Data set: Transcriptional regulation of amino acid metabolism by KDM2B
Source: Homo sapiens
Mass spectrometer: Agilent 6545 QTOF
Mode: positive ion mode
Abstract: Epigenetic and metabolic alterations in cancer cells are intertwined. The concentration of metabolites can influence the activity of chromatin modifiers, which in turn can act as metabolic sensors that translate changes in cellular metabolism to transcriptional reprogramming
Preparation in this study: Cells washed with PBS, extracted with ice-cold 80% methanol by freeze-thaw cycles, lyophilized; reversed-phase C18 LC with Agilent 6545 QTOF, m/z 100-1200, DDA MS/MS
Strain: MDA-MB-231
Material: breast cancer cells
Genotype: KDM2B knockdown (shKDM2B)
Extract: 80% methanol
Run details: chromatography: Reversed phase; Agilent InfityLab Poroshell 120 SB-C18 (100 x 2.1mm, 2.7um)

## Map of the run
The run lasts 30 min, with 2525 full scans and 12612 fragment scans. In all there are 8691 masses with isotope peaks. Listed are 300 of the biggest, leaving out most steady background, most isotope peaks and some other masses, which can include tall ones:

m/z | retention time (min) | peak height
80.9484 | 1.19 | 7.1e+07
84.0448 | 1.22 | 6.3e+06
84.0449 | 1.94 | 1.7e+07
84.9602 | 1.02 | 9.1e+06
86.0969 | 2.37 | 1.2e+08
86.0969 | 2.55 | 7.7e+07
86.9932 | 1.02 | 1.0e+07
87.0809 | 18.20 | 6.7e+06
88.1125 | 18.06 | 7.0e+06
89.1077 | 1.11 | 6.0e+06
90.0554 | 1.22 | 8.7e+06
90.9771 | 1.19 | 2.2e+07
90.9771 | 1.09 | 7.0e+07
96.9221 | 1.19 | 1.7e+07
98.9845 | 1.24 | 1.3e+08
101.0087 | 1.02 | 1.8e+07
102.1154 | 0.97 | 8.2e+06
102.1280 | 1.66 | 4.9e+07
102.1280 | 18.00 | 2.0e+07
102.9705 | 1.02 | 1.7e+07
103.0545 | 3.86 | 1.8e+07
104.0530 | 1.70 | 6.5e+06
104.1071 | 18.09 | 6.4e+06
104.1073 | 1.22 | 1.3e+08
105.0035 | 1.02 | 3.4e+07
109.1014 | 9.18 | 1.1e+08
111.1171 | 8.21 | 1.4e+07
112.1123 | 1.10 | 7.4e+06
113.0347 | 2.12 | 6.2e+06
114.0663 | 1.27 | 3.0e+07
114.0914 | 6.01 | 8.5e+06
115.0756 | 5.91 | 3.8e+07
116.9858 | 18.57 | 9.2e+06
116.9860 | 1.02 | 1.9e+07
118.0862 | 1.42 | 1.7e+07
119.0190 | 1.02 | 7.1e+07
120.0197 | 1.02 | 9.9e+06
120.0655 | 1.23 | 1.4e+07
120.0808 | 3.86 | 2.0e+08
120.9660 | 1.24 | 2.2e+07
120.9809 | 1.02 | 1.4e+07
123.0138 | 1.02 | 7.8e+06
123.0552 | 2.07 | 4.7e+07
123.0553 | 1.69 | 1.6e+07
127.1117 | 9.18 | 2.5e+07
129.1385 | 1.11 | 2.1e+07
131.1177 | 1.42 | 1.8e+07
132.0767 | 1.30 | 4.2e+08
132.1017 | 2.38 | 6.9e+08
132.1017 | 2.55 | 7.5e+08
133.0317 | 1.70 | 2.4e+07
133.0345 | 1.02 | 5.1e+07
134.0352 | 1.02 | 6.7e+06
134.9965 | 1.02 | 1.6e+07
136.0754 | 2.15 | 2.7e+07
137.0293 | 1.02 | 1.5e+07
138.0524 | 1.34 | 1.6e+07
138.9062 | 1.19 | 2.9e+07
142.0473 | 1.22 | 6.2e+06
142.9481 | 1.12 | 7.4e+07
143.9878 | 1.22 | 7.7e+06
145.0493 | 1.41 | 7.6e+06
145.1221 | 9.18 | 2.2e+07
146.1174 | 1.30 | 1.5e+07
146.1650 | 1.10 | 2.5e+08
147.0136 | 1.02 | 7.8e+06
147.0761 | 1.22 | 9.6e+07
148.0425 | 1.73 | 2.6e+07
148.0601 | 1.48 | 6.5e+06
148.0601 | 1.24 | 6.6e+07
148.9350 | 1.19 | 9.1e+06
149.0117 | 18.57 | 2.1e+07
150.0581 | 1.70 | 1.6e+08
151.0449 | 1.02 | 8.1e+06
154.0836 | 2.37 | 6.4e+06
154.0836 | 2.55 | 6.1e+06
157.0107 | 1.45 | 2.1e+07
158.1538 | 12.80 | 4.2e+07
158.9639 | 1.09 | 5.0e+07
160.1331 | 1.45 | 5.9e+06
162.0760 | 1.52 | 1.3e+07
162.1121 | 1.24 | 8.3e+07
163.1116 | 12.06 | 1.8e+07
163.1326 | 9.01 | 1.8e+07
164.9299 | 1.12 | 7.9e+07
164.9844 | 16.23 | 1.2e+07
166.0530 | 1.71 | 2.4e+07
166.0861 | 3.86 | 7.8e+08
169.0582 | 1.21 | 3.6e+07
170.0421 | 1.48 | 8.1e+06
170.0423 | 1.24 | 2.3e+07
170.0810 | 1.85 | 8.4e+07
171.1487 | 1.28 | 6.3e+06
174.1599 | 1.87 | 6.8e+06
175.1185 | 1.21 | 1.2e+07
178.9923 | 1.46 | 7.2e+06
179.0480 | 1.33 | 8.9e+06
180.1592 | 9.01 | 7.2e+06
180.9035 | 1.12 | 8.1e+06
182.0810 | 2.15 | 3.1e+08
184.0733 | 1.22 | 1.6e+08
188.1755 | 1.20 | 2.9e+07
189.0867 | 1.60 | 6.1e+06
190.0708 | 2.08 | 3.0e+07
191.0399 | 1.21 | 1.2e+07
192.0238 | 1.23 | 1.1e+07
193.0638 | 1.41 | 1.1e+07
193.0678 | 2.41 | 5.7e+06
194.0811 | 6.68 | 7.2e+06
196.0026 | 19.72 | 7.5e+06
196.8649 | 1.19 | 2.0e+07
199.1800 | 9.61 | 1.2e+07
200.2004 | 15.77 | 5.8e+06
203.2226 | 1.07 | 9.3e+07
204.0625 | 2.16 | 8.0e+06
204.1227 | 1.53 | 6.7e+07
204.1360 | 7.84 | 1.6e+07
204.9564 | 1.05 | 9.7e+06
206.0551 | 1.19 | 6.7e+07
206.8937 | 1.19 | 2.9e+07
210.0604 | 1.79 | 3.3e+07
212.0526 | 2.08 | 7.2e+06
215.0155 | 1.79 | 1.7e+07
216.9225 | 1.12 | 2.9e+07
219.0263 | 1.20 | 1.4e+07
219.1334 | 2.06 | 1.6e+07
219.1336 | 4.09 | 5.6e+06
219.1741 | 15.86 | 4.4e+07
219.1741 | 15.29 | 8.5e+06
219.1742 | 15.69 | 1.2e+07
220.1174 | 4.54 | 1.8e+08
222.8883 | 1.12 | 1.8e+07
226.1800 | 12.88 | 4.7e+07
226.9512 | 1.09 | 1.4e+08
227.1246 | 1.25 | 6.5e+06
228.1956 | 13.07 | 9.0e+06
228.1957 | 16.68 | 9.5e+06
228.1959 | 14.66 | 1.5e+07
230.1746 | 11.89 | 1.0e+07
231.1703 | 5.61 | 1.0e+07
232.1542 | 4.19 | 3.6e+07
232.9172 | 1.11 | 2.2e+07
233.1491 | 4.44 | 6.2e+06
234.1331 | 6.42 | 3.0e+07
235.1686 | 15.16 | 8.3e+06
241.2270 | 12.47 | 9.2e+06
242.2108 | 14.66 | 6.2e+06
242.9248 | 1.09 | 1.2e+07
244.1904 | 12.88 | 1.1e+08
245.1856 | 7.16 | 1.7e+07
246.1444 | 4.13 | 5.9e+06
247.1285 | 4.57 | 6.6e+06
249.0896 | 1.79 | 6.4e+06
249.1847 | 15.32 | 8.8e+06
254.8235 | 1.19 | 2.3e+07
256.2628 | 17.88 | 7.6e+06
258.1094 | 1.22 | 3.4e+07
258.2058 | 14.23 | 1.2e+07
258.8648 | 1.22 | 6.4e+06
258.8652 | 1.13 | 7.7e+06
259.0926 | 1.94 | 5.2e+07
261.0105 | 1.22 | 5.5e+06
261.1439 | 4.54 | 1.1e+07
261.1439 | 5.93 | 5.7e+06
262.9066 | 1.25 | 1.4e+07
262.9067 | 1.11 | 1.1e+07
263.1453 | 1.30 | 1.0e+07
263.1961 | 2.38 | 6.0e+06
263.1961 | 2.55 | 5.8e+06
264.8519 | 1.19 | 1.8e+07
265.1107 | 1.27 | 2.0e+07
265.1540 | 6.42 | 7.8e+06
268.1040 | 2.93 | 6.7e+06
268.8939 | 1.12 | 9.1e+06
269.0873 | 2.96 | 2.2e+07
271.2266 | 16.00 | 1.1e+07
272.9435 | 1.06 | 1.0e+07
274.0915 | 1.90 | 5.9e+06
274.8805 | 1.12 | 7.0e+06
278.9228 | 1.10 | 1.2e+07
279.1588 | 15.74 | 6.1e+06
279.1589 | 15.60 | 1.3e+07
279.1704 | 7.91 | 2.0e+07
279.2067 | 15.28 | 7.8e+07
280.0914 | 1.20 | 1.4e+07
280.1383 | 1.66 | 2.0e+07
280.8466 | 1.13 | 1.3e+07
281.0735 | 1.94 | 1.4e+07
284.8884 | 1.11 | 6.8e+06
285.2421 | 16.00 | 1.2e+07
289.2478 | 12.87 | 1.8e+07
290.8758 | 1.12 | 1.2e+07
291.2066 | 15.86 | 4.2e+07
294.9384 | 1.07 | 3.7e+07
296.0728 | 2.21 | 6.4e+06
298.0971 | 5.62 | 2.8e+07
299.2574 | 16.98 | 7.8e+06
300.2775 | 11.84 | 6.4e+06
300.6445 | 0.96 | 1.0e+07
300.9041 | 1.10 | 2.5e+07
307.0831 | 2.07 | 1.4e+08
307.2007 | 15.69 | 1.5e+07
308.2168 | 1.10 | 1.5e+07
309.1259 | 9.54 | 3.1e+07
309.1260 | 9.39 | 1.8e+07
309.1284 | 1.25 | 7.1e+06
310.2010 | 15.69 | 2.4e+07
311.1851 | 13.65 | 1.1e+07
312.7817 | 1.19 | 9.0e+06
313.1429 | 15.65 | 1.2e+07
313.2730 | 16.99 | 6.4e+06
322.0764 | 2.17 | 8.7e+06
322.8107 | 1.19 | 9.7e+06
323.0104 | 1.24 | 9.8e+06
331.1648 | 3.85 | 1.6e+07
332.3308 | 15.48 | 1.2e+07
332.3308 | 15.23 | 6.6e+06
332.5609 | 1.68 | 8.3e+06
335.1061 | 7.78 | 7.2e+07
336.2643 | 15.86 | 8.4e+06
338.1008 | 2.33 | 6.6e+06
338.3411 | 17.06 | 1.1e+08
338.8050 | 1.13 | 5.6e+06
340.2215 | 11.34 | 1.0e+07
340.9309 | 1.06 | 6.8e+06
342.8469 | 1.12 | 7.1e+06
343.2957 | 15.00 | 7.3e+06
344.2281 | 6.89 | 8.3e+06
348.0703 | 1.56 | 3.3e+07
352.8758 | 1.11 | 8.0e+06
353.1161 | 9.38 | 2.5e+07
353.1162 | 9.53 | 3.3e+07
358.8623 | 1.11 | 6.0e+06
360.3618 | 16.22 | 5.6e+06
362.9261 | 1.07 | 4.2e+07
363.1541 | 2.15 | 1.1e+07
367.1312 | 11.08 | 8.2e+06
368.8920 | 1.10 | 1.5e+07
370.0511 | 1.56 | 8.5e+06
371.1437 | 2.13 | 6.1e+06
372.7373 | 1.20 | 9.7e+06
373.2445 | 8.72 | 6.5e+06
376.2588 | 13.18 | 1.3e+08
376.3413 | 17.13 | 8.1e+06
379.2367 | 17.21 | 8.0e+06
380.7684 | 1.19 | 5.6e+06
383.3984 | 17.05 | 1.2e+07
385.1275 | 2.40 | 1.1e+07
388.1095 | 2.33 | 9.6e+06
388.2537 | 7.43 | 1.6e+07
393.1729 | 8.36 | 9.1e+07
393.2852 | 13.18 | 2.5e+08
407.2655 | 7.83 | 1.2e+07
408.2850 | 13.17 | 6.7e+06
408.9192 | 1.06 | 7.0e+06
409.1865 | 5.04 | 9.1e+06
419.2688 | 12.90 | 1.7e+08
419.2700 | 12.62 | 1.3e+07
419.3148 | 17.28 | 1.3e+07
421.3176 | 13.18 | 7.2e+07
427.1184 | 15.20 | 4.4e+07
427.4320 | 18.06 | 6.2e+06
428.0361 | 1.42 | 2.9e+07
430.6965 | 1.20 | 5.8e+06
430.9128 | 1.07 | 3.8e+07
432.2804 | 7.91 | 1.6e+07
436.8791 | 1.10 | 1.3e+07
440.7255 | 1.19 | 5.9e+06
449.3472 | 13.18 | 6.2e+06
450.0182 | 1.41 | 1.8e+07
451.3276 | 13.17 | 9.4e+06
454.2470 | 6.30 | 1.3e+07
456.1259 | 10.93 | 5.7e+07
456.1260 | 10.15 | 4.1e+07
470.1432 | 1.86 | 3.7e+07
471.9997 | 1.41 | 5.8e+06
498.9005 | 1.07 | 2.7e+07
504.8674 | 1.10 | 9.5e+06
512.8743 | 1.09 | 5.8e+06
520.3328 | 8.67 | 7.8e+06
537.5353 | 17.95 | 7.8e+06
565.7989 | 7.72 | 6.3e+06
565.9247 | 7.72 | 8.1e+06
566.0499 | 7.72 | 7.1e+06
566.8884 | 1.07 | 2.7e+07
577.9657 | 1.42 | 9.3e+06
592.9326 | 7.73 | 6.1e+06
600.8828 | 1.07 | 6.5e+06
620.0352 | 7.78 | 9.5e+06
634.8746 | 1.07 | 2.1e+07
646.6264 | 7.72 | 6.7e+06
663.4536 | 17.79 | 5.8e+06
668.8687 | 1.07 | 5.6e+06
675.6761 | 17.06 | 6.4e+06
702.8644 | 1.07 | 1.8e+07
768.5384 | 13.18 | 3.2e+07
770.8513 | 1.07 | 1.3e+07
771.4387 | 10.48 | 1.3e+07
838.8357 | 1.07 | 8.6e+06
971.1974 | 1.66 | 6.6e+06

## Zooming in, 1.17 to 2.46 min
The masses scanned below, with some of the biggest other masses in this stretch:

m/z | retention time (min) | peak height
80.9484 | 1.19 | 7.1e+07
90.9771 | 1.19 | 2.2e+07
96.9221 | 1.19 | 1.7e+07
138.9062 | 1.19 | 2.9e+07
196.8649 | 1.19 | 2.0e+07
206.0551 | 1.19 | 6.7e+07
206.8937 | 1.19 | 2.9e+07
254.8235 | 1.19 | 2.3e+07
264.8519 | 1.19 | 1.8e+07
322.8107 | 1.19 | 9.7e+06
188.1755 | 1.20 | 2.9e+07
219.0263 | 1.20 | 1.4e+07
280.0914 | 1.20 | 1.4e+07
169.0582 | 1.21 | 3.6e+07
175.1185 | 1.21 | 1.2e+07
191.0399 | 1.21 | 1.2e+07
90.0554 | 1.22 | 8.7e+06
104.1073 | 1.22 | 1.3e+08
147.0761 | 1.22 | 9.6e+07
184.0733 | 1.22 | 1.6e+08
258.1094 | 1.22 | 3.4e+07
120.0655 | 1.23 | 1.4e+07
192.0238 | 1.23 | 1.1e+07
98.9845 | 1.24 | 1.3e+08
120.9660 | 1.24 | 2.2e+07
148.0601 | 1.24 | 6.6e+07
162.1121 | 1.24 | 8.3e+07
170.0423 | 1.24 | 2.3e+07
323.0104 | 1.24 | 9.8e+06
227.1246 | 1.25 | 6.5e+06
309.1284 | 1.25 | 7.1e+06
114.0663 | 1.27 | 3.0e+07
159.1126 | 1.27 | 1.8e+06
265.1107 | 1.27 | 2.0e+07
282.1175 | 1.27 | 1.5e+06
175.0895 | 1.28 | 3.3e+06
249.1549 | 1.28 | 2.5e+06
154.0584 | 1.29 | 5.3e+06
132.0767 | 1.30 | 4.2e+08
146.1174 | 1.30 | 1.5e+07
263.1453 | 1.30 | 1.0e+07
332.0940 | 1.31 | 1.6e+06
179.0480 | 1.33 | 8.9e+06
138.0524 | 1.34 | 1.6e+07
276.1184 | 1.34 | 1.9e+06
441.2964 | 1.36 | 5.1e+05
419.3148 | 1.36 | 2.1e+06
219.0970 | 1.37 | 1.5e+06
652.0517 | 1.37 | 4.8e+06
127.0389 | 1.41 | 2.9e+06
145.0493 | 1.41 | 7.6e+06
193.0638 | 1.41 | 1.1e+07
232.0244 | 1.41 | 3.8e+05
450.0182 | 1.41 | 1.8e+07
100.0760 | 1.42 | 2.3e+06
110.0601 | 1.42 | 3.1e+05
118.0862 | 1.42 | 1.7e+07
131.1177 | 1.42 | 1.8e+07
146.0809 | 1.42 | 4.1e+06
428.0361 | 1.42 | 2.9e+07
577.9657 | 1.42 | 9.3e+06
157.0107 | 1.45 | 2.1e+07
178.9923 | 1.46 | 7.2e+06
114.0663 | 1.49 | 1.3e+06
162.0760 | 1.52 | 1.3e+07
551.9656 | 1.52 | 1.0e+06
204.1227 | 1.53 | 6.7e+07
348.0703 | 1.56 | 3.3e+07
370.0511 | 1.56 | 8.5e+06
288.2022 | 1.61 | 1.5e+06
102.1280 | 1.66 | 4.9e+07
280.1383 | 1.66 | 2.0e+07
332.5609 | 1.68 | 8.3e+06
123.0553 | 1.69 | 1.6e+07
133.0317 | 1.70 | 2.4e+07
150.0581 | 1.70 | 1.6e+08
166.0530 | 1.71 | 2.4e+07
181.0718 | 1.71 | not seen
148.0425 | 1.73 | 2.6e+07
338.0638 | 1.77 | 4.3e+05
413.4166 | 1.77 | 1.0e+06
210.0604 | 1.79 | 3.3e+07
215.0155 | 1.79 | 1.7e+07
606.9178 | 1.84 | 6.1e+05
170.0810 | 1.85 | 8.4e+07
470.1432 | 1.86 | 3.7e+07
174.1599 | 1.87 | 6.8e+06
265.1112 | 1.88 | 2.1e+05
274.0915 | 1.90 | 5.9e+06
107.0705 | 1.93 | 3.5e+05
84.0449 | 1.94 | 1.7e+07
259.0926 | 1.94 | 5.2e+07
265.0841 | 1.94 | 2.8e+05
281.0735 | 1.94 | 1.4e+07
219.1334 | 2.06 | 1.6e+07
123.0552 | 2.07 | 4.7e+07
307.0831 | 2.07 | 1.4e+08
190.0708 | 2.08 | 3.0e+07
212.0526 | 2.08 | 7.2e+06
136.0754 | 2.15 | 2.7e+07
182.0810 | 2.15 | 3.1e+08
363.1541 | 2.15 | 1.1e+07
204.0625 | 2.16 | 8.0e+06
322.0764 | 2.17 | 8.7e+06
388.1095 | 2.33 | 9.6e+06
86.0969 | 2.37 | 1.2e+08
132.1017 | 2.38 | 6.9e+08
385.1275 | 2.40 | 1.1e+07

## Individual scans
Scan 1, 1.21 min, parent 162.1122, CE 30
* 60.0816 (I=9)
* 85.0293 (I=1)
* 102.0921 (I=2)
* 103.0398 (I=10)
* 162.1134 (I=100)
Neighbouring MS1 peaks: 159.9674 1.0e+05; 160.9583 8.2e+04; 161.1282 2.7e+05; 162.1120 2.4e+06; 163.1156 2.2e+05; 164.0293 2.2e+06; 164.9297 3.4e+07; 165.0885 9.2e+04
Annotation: Ion formula C7H16NO3+; adduct and structure open. Estimated probability 1.00.
Peaks: 162.1134 = precursor | 103.0398 = C4H7O3+ (loss of C3H9N) | 102.0921 = C5H12NO+ (loss of C2H4O2) | 85.0293 = C4H5O2+ | 60.0816 = C3H10N+

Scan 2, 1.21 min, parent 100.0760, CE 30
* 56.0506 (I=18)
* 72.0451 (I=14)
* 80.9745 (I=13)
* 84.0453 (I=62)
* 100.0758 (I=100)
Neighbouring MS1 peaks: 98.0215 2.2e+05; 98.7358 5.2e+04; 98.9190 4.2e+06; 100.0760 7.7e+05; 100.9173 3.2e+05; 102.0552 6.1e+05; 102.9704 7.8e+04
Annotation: Ion C5H10NO+, likely [M+H]+ of C5H9NO; structure open. Estimated probability 0.83.
Peaks: 100.0758 = precursor | 84.0453 = C4H6NO+ (loss of CH4) | 72.0451 = C3H6NO+ (loss of C2H4) | 56.0506 = C3H6N+ (loss of C2H4O)

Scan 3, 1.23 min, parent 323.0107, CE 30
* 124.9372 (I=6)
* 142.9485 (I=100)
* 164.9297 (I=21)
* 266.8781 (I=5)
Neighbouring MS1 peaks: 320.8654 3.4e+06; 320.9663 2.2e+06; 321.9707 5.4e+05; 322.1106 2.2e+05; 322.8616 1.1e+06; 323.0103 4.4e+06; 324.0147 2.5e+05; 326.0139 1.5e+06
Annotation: Likely inorganic or metal-containing ion. Estimated probability 0.80.

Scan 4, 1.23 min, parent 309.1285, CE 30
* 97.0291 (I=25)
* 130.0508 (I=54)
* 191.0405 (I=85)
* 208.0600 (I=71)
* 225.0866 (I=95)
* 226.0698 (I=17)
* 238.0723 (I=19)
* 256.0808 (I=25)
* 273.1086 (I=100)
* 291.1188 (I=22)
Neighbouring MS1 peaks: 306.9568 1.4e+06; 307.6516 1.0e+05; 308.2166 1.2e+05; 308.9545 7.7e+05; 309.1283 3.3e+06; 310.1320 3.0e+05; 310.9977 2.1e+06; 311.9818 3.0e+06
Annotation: Ion C11H21N2O8+, likely [M+H]+ of C11H20N2O8; structure open.

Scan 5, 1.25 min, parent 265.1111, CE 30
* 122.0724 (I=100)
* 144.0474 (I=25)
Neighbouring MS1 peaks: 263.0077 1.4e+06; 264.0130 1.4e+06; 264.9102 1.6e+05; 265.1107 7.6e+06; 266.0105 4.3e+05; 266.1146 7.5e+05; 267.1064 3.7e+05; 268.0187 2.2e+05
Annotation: [M]+ of C12H17N4OS, probably Thiamine, Cc1ncc(C[n+]2csc(CCO)c2C)c(N)n1. Estimated probability 0.88. Class: Diazines.
Peaks: 122.0724 = C6H8N3+
Candidates for C12H17N4OS [M]+, with the chance of each: 0.88 Thiamine, Cc1ncc(C[n+]2csc(CCO)c2C)c(N)n1 | 0.12 other

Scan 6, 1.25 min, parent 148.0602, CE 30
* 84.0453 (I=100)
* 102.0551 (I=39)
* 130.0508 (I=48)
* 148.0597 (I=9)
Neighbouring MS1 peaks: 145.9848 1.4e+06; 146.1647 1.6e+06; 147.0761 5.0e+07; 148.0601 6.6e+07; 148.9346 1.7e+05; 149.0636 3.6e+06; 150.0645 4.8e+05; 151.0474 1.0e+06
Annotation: [M+H]+ of C5H9NO4, probably glutamic acid, NC(CCC(=O)O)C(=O)O. Estimated probability 0.80. Class: Carboxylic acids and derivatives.
Peaks: 148.0597 = precursor | 130.0508 = C5H8NO3+ (loss of H2O) | 102.0551 = C4H8NO2+ (loss of CH2O2) | 84.0453 = C4H6NO+ (loss of CH2O2 + H2O)
Candidates for C5H9NO4 [M+H]+, with the chance of each: 0.80 glutamic acid, NC(CCC(=O)O)C(=O)O | 0.20 other

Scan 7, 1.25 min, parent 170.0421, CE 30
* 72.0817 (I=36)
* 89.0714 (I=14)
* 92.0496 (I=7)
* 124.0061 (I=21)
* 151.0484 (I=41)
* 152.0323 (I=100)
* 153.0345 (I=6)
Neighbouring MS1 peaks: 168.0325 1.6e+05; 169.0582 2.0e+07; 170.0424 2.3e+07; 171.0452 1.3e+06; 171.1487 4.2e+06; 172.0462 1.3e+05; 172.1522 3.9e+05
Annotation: Appears at about the same time as scan 6, and together they fit one molecule, C5H9NO4, as [M+H]+ there and [M+Na]+ here. [M+Na]+ of C5H9NO4, probably glutamic acid, NC(CCC(=O)O)C(=O)O.

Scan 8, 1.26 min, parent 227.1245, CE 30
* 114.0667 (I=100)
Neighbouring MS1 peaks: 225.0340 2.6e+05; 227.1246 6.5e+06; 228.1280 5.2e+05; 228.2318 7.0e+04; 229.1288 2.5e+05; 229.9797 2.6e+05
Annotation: Ion formula C8H15N6O2+; adduct and structure open. Estimated probability 0.97.
Peaks: 114.0667 = C4H8N3O+

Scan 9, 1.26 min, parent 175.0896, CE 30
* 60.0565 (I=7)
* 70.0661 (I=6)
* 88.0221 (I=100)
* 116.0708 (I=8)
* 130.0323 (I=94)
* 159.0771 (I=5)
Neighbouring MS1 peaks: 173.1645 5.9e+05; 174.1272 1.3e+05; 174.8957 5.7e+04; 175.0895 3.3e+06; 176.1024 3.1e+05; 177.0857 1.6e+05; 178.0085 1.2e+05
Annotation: Ion formula probably C7H15N2OS+. Estimated probability 0.51.
Peaks: 130.0323 = C5H8NOS+ (loss of C2H7N) | 88.0221 = C3H6NS+ (loss of C4H9NO) | 70.0661 = C4H8N+

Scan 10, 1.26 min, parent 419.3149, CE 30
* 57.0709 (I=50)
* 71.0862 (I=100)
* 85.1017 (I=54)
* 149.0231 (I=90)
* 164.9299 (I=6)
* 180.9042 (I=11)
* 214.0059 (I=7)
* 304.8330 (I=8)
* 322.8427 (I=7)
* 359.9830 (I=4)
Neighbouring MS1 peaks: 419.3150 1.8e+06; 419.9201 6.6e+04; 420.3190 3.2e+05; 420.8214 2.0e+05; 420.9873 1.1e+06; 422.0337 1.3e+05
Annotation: Low-mass fragments fit 85.1017 C6H13+, 71.0862 C5H11+. Formula: undetermined. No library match.

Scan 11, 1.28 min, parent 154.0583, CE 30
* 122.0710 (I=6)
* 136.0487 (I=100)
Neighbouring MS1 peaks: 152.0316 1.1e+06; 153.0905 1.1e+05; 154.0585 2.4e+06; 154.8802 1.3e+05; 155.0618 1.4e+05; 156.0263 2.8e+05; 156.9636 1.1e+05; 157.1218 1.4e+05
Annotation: [M+Na]+ of C4H9N3O2, probably Creatine, CN(CC(=O)O)C(=N)N. Estimated probability 0.78.
Peaks: 136.0487 = C4H7N3NaO+ (loss of H2O)
Candidates for C4H9N3O2 [M+Na]+, with the chance of each: 0.78 Creatine, CN(CC(=O)O)C(=N)N | 0.05 2-carbamimidamidopropanoic acid, CC(NC(=N)N)C(=O)O | 0.17 other

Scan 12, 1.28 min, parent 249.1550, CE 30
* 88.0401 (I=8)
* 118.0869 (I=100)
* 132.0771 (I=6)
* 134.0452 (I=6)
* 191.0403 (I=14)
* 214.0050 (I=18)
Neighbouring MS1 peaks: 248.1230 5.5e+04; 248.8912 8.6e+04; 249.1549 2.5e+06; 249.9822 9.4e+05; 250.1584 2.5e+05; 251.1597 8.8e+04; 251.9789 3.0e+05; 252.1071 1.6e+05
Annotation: Low-mass fragments fit 118.0869 C5H12NO2+, 88.0401 C3H6NO2+. Ranked ion formulas (unconfirmed): C9H21N4O4+, score 0.44. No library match.

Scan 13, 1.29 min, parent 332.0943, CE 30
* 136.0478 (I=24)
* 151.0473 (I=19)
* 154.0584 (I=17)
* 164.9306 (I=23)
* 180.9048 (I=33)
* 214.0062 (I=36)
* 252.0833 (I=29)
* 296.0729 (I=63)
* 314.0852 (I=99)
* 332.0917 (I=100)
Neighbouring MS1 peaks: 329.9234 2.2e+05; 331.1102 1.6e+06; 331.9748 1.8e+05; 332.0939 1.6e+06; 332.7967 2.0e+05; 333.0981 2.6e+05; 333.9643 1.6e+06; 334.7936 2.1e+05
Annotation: Mass differences fit H2O to 314.0852. Formula: undetermined. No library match.

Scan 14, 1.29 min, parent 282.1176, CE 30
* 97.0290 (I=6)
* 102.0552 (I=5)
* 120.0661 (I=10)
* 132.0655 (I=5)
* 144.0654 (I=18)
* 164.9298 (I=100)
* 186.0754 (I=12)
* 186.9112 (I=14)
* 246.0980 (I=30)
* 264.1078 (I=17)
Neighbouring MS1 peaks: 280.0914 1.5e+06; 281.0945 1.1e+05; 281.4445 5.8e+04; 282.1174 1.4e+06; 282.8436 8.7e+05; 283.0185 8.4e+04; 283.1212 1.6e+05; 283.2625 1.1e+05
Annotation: Mass differences fit H2O to 264.1078, 2 H2O to 246.0980. Low-mass fragments fit 132.0655 C5H10NO3+, 120.0661 C4H10NO3+, 102.0552 C4H8NO2+, 97.0290 C5H5O2+. Formula: undetermined. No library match.

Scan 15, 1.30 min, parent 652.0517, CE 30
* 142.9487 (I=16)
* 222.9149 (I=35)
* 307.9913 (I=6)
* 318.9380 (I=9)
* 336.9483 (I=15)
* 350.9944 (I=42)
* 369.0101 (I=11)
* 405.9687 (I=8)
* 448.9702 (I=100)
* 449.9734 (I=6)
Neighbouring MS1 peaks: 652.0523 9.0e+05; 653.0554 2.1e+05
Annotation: Likely inorganic or metal-containing ion. Estimated probability 0.80.

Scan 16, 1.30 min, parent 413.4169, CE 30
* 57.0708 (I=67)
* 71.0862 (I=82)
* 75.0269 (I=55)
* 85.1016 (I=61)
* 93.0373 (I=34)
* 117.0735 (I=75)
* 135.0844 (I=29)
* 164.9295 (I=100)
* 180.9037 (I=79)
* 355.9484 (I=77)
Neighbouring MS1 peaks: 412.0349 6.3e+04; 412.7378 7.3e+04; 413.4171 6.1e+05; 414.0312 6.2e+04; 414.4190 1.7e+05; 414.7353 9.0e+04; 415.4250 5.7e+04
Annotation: Low-mass fragments fit 85.1016 C6H13+, 71.0862 C5H11+. Formula: undetermined. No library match.

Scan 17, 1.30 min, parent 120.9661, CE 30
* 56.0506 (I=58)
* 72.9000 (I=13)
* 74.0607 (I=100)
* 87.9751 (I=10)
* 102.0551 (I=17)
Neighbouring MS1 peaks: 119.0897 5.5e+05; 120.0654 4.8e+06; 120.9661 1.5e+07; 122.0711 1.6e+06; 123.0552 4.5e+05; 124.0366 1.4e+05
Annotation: Formula: undetermined. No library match.

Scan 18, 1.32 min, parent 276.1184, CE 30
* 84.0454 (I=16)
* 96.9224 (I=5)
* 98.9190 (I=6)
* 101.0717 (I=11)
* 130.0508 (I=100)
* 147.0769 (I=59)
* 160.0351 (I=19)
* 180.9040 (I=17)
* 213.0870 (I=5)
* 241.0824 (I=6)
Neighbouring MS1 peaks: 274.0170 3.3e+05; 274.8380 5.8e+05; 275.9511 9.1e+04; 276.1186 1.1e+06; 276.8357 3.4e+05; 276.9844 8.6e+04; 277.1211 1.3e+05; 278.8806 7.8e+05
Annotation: Ion formula C10H18N3O6+; adduct and structure open. Estimated probability 1.00.
Peaks: 241.0824 = C10H13N2O5+ (loss of H2O + NH3) | 213.0870 = C9H13N2O4+ (loss of CH5NO2) | 160.0351 = C4H6N3O4+ | 147.0769 = C5H11N2O3+ | 130.0508 = C5H8NO3+ | 101.0717 = C4H9N2O+ | 84.0454 = C4H6NO+

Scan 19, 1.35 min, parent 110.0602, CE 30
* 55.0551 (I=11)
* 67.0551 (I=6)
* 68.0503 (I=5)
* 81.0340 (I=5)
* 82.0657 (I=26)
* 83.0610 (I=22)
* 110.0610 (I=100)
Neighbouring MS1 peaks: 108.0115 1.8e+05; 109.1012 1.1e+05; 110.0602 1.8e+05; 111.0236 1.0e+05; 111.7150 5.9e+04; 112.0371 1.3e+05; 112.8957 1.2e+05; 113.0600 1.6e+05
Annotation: Ion C6H8NO+, likely [M+H]+ of C6H7NO; structure open. This scan alone may not settle the call. Estimated probability 0.76.
Peaks: 110.0610 = precursor | 82.0657 = C5H8N+ (loss of CO) | 81.0340 = C5H5O+ (loss of CH3N) | 68.0503 = C4H6N+ (loss of C2H2O) | 67.0551 = C5H7+ (loss of HNCO) | 55.0551 = C4H7+ (loss of C2HNO)
Candidates for C6H7NO [M+H]+, with the chance of each: 0.11 3-Hydroxy-2-methylpyridine, Cc1ncccc1O | 0.06 5-ethenyl-1,3-dihydropyrrol-2-one, C=CC1=CCC(=O)N1 | 0.83 other

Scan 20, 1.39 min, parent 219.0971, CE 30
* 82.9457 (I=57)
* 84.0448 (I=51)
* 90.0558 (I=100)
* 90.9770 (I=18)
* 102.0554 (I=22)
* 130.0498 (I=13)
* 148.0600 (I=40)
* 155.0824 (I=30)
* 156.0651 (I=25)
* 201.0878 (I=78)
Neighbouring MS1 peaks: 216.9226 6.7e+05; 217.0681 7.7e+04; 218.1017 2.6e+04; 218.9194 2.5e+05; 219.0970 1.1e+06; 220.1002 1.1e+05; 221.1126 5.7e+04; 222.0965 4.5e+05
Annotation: Tentatively r-glutamyl alanine, CC(NC(=O)C(N)CCC(=O)O)C(=O)O or a related isomer (C8H14N2O5, [M+H]+). Estimated probability 0.63. Class: Carboxylic acids and derivatives.
Peaks: 201.0878 = C8H13N2O4+ (loss of H2O) | 156.0651 = C7H10NO3+ (loss of CH5NO2) | 155.0824 = C7H11N2O2+ (loss of CH2O2 + H2O) | 148.0600 = C5H10NO4+ (loss of C3H5NO) | 130.0498 = C5H8NO3+ (loss of C3H7NO2) | 102.0554 = C4H8NO2+ | 90.0558 = C3H8NO2+ | 84.0448 = C4H6NO+

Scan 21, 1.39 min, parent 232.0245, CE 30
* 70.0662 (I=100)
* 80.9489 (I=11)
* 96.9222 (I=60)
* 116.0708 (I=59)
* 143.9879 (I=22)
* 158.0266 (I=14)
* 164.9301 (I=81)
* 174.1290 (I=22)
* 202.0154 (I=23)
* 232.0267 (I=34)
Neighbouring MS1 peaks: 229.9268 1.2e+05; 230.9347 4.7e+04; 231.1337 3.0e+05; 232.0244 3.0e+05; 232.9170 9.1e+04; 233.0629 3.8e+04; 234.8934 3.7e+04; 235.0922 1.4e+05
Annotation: Ion formula probably C6H11NNaO5S+. Another ion of the same compound would help confirm this.

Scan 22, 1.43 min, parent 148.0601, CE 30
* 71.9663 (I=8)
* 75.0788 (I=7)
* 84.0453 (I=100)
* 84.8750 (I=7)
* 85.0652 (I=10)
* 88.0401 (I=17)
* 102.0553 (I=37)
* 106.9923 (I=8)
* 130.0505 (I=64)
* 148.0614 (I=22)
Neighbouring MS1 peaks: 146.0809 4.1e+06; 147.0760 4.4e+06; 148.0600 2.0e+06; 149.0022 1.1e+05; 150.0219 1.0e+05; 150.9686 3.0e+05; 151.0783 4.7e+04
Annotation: [M+H]+ of C5H9NO4, probably glutamic acid, NC(CCC(=O)O)C(=O)O. Estimated probability 0.78.
Peaks: 148.0614 = precursor | 130.0505 = C5H8NO3+ (loss of H2O) | 102.0553 = C4H8NO2+ (loss of CH2O2) | 88.0401 = C3H6NO2+ (loss of C2H4O2) | 84.0453 = C4H6NO+ (loss of CH2O2 + H2O)
Candidates for C5H9NO4 [M+H]+, with the chance of each: 0.78 glutamic acid, NC(CCC(=O)O)C(=O)O | 0.22 other

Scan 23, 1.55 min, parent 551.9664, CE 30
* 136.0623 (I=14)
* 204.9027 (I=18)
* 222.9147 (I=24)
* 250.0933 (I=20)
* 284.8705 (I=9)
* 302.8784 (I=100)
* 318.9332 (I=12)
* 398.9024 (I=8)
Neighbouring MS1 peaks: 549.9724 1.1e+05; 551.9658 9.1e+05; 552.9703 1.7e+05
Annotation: Likely inorganic or metal-containing ion. Estimated probability 0.80.

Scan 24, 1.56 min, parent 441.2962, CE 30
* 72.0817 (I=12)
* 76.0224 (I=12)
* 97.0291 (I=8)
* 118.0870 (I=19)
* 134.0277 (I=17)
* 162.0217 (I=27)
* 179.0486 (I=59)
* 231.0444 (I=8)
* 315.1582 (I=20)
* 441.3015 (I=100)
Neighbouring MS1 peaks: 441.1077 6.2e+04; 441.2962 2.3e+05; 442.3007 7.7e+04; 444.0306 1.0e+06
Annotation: Ion formula C26H42NaO4+; adduct and structure open. Another ion of the same compound would help confirm this.

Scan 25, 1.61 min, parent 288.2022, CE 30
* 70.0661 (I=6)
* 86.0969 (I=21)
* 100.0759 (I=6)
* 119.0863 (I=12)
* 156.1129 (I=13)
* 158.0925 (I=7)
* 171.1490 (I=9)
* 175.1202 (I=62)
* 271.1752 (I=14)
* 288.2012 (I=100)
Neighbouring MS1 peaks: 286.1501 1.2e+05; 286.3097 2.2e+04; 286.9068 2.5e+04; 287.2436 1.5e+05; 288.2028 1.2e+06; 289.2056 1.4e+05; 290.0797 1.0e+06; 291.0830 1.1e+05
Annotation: Low-mass fragments fit 158.0925 C6H12N3O2+, 86.0969 C5H12N+. Often a marker: 86.0969 (leucine or isoleucine immonium); isomers are possible. Formula: undetermined. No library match.

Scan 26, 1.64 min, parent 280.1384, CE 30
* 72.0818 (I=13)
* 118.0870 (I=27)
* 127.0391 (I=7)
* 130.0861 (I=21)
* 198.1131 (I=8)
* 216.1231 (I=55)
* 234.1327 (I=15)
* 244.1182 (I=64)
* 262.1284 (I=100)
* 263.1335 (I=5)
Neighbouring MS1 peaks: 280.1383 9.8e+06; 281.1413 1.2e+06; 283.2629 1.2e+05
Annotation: Ion C11H22NO7+, likely [M+H]+ of C11H21NO7; structure open. Estimated probability 1.00.
Peaks: 244.1182 = C11H18NO5+ (loss of 2 H2O) | 216.1231 = C10H18NO4+ (loss of CH2O2 + H2O) | 198.1131 = C10H16NO3+ | 130.0861 = C6H12NO2+ | 127.0391 = C6H7O3+ | 118.0870 = C5H12NO2+ | 72.0818 = C4H10N+
Candidates for C11H21NO7 [M+H]+, with the chance of each: 0.16 N-(1-Deoxy-1-fructosyl)valine, CC(C)C(NCC1(O)OC(CO)C(O)C1O)C(=O)O | 0.08 CC(C)C(NCC(=O)C(O)C(O)C(O)CO)C(=O)O | 0.07 N-(1-deoxy-fructopyranos-1-yl)-valine betaine, CC(C)C(NCC1(O)OCC(O)C(O)C1O)C(=O)O | 0.69 other

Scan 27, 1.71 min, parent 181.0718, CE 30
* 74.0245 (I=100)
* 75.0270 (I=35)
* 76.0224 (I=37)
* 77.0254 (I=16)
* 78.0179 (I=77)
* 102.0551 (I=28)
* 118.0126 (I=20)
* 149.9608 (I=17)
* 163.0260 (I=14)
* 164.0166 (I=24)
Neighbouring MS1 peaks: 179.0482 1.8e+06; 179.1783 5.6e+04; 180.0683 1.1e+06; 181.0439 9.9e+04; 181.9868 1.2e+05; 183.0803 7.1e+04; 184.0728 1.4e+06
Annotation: Ion C6H14NO3S+, likely [M+H]+ of C6H13NO3S; structure open. What was isolated is the M+1 isotope of that ion. Estimated probability 0.81.

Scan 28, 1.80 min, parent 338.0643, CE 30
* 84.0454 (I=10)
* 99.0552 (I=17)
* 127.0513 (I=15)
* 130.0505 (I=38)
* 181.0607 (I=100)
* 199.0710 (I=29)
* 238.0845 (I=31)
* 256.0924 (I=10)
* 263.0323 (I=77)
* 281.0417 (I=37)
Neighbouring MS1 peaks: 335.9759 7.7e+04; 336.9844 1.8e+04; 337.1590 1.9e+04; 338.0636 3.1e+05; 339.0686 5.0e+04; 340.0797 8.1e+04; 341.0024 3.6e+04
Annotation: Low-mass fragments fit 130.0505 C5H8NO3+, 99.0552 C4H7N2O+. Formula: undetermined. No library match.

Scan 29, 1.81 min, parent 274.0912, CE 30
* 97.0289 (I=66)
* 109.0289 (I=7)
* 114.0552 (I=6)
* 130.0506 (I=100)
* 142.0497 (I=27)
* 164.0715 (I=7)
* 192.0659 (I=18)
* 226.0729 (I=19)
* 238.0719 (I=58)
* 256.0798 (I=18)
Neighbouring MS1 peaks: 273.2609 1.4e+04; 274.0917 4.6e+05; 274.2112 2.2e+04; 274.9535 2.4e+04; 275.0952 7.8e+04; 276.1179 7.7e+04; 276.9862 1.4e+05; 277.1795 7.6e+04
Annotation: Ion formula C11H16NO7+; adduct and structure open. Estimated probability 0.99.
Peaks: 238.0719 = C11H12NO5+ (loss of 2 H2O) | 192.0659 = C10H10NO3+ | 164.0715 = C9H10NO2+ | 142.0497 = C6H8NO3+ | 130.0506 = C5H8NO3+ | 114.0552 = C5H8NO2+ | 109.0289 = C6H5O2+ | 97.0289 = C5H5O2+
Candidates for C11H17NO8 [M+H-H2O]+, with the chance of each: 0.12 N-Fructosyl pyroglutamate, O=C(O)C1CCC(=O)N1CC1(O)OC(CO)C(O)C1O | 0.07 O=C(O)C1CCC(=O)N1CC1(O)OCC(O)C(O)C1O | 0.04 O=C(CN1C(=O)CCC1C(=O)O)C(O)C(O)C(O)CO | 0.77 other

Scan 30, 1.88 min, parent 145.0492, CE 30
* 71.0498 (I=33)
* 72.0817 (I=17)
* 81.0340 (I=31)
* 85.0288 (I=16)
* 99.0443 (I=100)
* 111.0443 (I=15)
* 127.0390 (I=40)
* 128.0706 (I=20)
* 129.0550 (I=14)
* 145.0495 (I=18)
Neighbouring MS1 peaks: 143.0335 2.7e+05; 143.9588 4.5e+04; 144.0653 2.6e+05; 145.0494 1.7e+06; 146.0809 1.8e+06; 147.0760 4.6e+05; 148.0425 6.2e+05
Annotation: Ion formula C6H9O4+; adduct and structure open. Estimated probability 1.00.
Peaks: 145.0495 = precursor | 127.0390 = C6H7O3+ (loss of H2O) | 99.0443 = C5H7O2+ (loss of CH2O2) | 85.0288 = C4H5O2+ (loss of C2H4O2) | 81.0340 = C5H5O+ (loss of CH2O2 + H2O) | 71.0498 = C4H7O+ (loss of C2H2O3)

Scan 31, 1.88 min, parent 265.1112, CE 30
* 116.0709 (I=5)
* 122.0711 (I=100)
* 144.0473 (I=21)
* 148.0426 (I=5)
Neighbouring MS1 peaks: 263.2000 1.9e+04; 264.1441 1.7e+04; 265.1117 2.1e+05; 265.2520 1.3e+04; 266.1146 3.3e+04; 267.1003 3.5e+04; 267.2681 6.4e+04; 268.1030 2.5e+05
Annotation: Ion formula C12H17N4OS+; adduct and structure open. Estimated probability 1.00.
Peaks: 122.0711 = C6H8N3+

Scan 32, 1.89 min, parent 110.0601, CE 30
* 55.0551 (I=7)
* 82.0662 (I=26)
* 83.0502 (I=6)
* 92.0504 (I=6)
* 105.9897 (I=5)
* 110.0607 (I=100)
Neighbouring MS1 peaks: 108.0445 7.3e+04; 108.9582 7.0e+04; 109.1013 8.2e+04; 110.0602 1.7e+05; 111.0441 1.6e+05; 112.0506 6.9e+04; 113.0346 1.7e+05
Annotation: Ion formula C6H8NO+; adduct and structure open. Estimated probability 0.99.
Peaks: 110.0607 = precursor | 92.0504 = C6H6N+ (loss of H2O) | 83.0502 = C5H7O+ (loss of HCN) | 82.0662 = C5H8N+ (loss of CO) | 55.0551 = C4H7+ (loss of C2HNO)

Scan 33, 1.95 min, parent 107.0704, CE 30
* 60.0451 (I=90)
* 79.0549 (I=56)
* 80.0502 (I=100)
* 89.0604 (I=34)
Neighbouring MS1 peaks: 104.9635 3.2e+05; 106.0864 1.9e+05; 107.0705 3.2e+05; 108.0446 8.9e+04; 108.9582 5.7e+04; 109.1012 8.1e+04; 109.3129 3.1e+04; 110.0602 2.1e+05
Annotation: Ion formula probably C4H11O3+. The call may need more than this one scan. Some main peaks are unassigned, so the spectrum may be mixed.

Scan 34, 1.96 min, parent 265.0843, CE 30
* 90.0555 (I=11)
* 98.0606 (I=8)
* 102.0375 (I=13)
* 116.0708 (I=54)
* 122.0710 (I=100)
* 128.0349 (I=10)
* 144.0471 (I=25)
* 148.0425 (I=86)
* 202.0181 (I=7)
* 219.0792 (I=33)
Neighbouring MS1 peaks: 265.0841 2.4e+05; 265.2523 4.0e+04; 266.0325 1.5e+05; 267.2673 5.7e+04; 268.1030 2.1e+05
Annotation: Ion C9H17N2O5S+, likely [M+H]+ of C9H16N2O5S; structure open. Estimated probability 0.96.
Peaks: 202.0181 = C7H8NO4S+ | 148.0425 = C5H10NO2S+ | 128.0349 = C5H6NO3+ | 116.0708 = C5H10NO2+ | 102.0375 = C4H8NS+ | 98.0606 = C5H8NO+ | 90.0555 = C3H8NO2+
Candidates for C9H16N2O5S [M+H]+, with the chance of each: 0.12 CC(NC(=O)C(C)SCC(N)C(=O)O)C(=O)O (in silico) | 0.88 other

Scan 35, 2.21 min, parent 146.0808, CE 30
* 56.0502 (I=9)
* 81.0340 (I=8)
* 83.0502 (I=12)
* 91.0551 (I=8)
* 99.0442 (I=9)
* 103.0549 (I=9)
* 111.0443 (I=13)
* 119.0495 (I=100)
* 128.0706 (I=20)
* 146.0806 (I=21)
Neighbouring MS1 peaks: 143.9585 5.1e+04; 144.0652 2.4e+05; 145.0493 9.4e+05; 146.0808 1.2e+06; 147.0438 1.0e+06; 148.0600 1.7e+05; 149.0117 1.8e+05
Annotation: Ion formula C6H12NO3+; adduct and structure open. Some main peaks are unassigned, so the spectrum may be mixed.

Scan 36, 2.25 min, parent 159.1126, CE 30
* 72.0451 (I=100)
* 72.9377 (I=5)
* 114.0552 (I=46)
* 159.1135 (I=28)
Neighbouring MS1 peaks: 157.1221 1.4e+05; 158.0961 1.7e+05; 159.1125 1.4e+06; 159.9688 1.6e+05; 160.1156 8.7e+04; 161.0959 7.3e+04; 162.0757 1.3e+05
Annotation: Tentatively N,N-dimethylmorpholine-4-carboxamide, CN(C)C(=O)N1CCOCC1 or a related isomer (C7H14N2O2, [M+H]+). Estimated probability 0.51.
Peaks: 159.1135 = precursor | 114.0552 = C5H8NO2+ (loss of C2H7N) | 72.0451 = C3H6NO+ (loss of C4H9NO)
Candidates for C7H14N2O2 [M+H]+, with the chance of each: 0.40 N,N-dimethylmorpholine-4-carboxamide, CN(C)C(=O)N1CCOCC1 | 0.60 other

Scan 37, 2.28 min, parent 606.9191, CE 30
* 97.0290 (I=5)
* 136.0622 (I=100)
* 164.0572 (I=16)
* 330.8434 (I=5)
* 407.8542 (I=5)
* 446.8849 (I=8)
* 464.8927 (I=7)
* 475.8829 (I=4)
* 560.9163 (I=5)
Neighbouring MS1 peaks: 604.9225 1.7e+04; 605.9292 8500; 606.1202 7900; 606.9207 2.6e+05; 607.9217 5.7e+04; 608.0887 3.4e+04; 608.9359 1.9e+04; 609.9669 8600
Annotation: Low-mass fragments fit 164.0572 C6H6N5O+, 136.0622 C5H6N5+, 97.0290 C5H5O2+. Often a marker: 136.0622 (protonated adenine); isomers are possible. Formula: undetermined. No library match.

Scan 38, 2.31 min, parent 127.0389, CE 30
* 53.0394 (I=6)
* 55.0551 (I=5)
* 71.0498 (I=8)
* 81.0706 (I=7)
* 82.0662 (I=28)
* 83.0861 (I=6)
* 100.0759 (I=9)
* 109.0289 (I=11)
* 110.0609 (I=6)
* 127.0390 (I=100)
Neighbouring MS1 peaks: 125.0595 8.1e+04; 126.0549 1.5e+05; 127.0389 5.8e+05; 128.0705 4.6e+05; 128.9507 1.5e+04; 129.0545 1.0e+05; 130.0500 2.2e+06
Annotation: This mass peaks at the same time as that of scan 30, which has this ion among its fragments, so it may be a piece formed before the scan. Without that clue: Mass differences fit H2O to 109.0289, C2H2O3 to 53.0394. Low-mass fragments fit 109.0289 C6H5O2+, 71.0498 C4H7O+. Formula: undetermined. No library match.

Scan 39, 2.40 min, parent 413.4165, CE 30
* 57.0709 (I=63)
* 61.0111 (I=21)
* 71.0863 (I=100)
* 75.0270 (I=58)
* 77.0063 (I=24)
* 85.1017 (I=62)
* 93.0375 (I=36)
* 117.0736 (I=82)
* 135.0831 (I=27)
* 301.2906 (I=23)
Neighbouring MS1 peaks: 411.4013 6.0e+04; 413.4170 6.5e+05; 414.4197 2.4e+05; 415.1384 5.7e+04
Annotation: Low-mass fragments fit 85.1017 C6H13+, 71.0863 C5H11+. Formula: undetermined. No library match.

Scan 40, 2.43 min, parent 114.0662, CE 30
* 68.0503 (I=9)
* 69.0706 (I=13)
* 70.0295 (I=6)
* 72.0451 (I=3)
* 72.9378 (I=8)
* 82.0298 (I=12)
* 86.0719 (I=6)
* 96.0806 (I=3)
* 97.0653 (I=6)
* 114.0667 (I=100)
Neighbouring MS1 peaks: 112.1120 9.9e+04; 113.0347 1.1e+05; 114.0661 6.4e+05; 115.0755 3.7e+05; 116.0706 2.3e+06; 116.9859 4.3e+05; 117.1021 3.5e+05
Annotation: Ion formula probably C4H8N3O+.

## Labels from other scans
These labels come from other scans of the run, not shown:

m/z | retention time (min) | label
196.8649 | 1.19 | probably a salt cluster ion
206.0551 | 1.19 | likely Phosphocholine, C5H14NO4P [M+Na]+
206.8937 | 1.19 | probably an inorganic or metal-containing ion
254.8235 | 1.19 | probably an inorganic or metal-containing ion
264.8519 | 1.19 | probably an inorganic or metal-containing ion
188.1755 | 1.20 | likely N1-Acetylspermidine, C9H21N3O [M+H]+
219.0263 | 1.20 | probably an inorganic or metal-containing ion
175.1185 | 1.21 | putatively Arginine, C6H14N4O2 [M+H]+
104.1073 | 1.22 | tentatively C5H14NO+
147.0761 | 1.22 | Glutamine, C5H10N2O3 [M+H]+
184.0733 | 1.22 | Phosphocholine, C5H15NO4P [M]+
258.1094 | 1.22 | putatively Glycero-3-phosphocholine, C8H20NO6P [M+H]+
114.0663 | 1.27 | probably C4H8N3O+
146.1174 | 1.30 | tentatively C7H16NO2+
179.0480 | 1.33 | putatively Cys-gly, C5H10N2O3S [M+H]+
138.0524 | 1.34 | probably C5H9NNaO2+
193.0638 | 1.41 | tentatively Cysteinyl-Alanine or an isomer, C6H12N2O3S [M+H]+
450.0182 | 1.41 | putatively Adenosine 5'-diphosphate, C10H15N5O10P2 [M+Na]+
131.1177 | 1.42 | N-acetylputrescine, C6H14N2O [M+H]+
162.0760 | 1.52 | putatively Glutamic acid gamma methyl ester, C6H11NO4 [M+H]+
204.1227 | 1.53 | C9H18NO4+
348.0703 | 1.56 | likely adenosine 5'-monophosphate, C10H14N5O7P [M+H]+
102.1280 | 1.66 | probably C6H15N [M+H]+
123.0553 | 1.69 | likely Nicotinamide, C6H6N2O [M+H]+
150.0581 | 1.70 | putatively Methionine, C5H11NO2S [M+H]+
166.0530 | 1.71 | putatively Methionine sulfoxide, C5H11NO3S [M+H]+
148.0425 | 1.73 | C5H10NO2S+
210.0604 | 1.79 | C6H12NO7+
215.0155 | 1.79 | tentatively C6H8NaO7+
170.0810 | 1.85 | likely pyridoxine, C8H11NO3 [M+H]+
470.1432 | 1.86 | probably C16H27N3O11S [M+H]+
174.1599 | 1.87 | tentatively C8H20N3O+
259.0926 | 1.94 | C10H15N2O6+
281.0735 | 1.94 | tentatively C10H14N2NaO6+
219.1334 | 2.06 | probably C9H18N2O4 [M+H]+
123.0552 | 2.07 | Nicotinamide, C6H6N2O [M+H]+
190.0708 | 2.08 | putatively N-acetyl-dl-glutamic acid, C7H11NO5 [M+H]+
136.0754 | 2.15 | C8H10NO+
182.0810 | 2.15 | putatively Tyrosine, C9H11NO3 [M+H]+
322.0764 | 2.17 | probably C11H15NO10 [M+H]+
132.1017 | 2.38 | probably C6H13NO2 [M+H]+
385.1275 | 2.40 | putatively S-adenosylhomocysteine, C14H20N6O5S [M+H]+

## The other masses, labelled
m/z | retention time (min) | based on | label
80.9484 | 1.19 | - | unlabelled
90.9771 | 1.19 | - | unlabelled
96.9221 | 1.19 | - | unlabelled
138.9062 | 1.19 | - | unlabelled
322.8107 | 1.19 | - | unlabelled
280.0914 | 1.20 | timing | probably [M+Na]+ of the molecule that gives 258.1094 (putatively Glycero-3-phosphocholine)
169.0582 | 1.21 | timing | probably [M+Na]+ of the molecule that gives 147.0761 (Glutamine)
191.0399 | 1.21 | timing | probably [M+2Na-H]+ of the molecule that gives 147.0761 (Glutamine)
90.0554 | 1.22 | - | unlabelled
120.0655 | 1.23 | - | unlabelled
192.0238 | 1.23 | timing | probably [M+2Na-H]+ of the molecule that gives 148.0601 (likely glutamic acid)
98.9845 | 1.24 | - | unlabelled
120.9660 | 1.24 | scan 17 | unlabelled
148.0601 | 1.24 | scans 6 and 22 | likely glutamic acid, C5H9NO4 [M+H]+
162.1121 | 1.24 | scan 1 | C7H16NO3+
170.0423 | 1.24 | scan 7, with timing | probably [M+Na]+ of the molecule that gives 148.0601 (likely glutamic acid)
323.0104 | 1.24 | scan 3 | probably an inorganic or metal-containing ion
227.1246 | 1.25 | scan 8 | C8H15N6O2+
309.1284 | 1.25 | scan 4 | probably C11H20N2O8 [M+H]+
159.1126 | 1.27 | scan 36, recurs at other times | tentatively N,N-dimethylmorpholine-4-carboxamide or an isomer, C7H14N2O2 [M+H]+ (perhaps background, or a peak's tail)
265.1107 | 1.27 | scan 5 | likely Thiamine, C12H17N4OS [M]+
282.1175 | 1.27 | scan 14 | unlabelled
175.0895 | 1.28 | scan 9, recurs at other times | tentatively C7H15N2OS+ (perhaps background, or a peak's tail)
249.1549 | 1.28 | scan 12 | unlabelled
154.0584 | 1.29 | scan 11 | likely Creatine, C4H9N3O2 [M+Na]+
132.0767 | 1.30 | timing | probably [M+H]+ of the molecule that gives 154.0584 (likely Creatine)
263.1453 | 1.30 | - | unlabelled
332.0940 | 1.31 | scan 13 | unlabelled
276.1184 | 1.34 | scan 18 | C10H18N3O6+
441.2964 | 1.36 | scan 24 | probably C26H42NaO4+
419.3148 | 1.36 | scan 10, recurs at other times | unlabelled (perhaps background, or a peak's tail)
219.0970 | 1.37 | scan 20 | tentatively r-glutamyl alanine or an isomer, C8H14N2O5 [M+H]+
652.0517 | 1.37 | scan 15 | probably an inorganic or metal-containing ion
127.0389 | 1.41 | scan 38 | unlabelled
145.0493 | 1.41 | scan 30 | C6H9O4+
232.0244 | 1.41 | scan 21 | tentatively C6H11NNaO5S+
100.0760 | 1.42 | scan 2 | probably C5H9NO [M+H]+
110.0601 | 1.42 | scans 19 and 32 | probably C6H7NO [M+H]+
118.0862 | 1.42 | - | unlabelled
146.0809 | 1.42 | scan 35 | probably C6H12NO3+ (the spectrum may be mixed)
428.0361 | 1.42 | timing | probably [M+H]+ of the molecule that gives 450.0182 (putatively Adenosine 5'-diphosphate)
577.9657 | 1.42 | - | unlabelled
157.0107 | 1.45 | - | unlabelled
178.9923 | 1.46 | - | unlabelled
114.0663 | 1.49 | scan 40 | tentatively C4H8N3O+
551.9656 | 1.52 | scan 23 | probably an inorganic or metal-containing ion
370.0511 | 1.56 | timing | probably [M+Na]+ of the molecule that gives 348.0703 (likely adenosine 5'-monophosphate)
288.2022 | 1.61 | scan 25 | unlabelled
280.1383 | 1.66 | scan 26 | probably C11H21NO7 [M+H]+
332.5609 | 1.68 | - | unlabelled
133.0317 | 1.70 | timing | probably [M+H-NH3]+ of the molecule that gives 150.0581 (putatively Methionine)
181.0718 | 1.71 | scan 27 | perhaps an isotope peak of C6H14NO3S+ (not in the survey scan, so doubtful)
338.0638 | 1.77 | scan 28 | unlabelled
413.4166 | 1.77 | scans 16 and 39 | unlabelled
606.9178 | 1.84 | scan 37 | unlabelled
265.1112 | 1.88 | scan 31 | C12H17N4OS+
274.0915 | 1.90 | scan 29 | C11H16NO7+
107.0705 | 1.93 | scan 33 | tentatively C4H11O3+ (the spectrum may be mixed)
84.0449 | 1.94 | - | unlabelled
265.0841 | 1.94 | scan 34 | probably C9H16N2O5S [M+H]+
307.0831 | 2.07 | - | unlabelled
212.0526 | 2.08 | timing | probably [M+Na]+ of the molecule that gives 190.0708 (putatively N-acetyl-dl-glutamic acid)
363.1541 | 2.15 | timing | probably [2M+H]+ of the molecule that gives 182.0810 (putatively Tyrosine)
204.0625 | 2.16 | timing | probably [M+Na]+ of the molecule that gives 182.0810 (putatively Tyrosine)
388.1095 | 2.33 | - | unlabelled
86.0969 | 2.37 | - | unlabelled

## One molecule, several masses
- At 1.22 min, 3 masses probably come from one molecule, Glutamine (C5H10N2O3): 147.0761 [M+H]+, 169.0582 [M+Na]+ and 191.0399 [M+2Na-H]+.
- At 1.22 min, 2 masses probably come from one molecule, putatively Glycero-3-phosphocholine (C8H20NO6P): 258.1094 [M+H]+ and 280.0914 [M+Na]+.
- At 1.24 min, 3 masses probably come from one molecule, likely glutamic acid (C5H9NO4): 148.0601 [M+H]+, 170.0423 [M+Na]+ and 192.0238 [M+2Na-H]+.
- At 1.29 min, 2 masses probably come from one molecule, likely Creatine (C4H9N3O2): 154.0584 [M+Na]+ and 132.0767 [M+H]+.
- At 1.41 min, 2 masses probably come from one molecule, putatively Adenosine 5'-diphosphate (C10H15N5O10P2): 450.0182 [M+Na]+ and 428.0361 [M+H]+.
- At 1.56 min, 2 masses probably come from one molecule, likely adenosine 5'-monophosphate (C10H14N5O7P): 348.0703 [M+H]+ and 370.0511 [M+Na]+.
- At 1.70 min, 2 masses probably come from one molecule, putatively Methionine (C5H11NO2S): 150.0581 [M+H]+ and 133.0317 [M+H-NH3]+.
- At 2.08 min, 2 masses probably come from one molecule, putatively N-acetyl-dl-glutamic acid (C7H11NO5): 190.0708 [M+H]+ and 212.0526 [M+Na]+.
- At 2.15 min, 3 masses probably come from one molecule, putatively Tyrosine (C9H11NO3): 182.0810 [M+H]+, 204.0625 [M+Na]+ and 363.1541 [2M+H]+.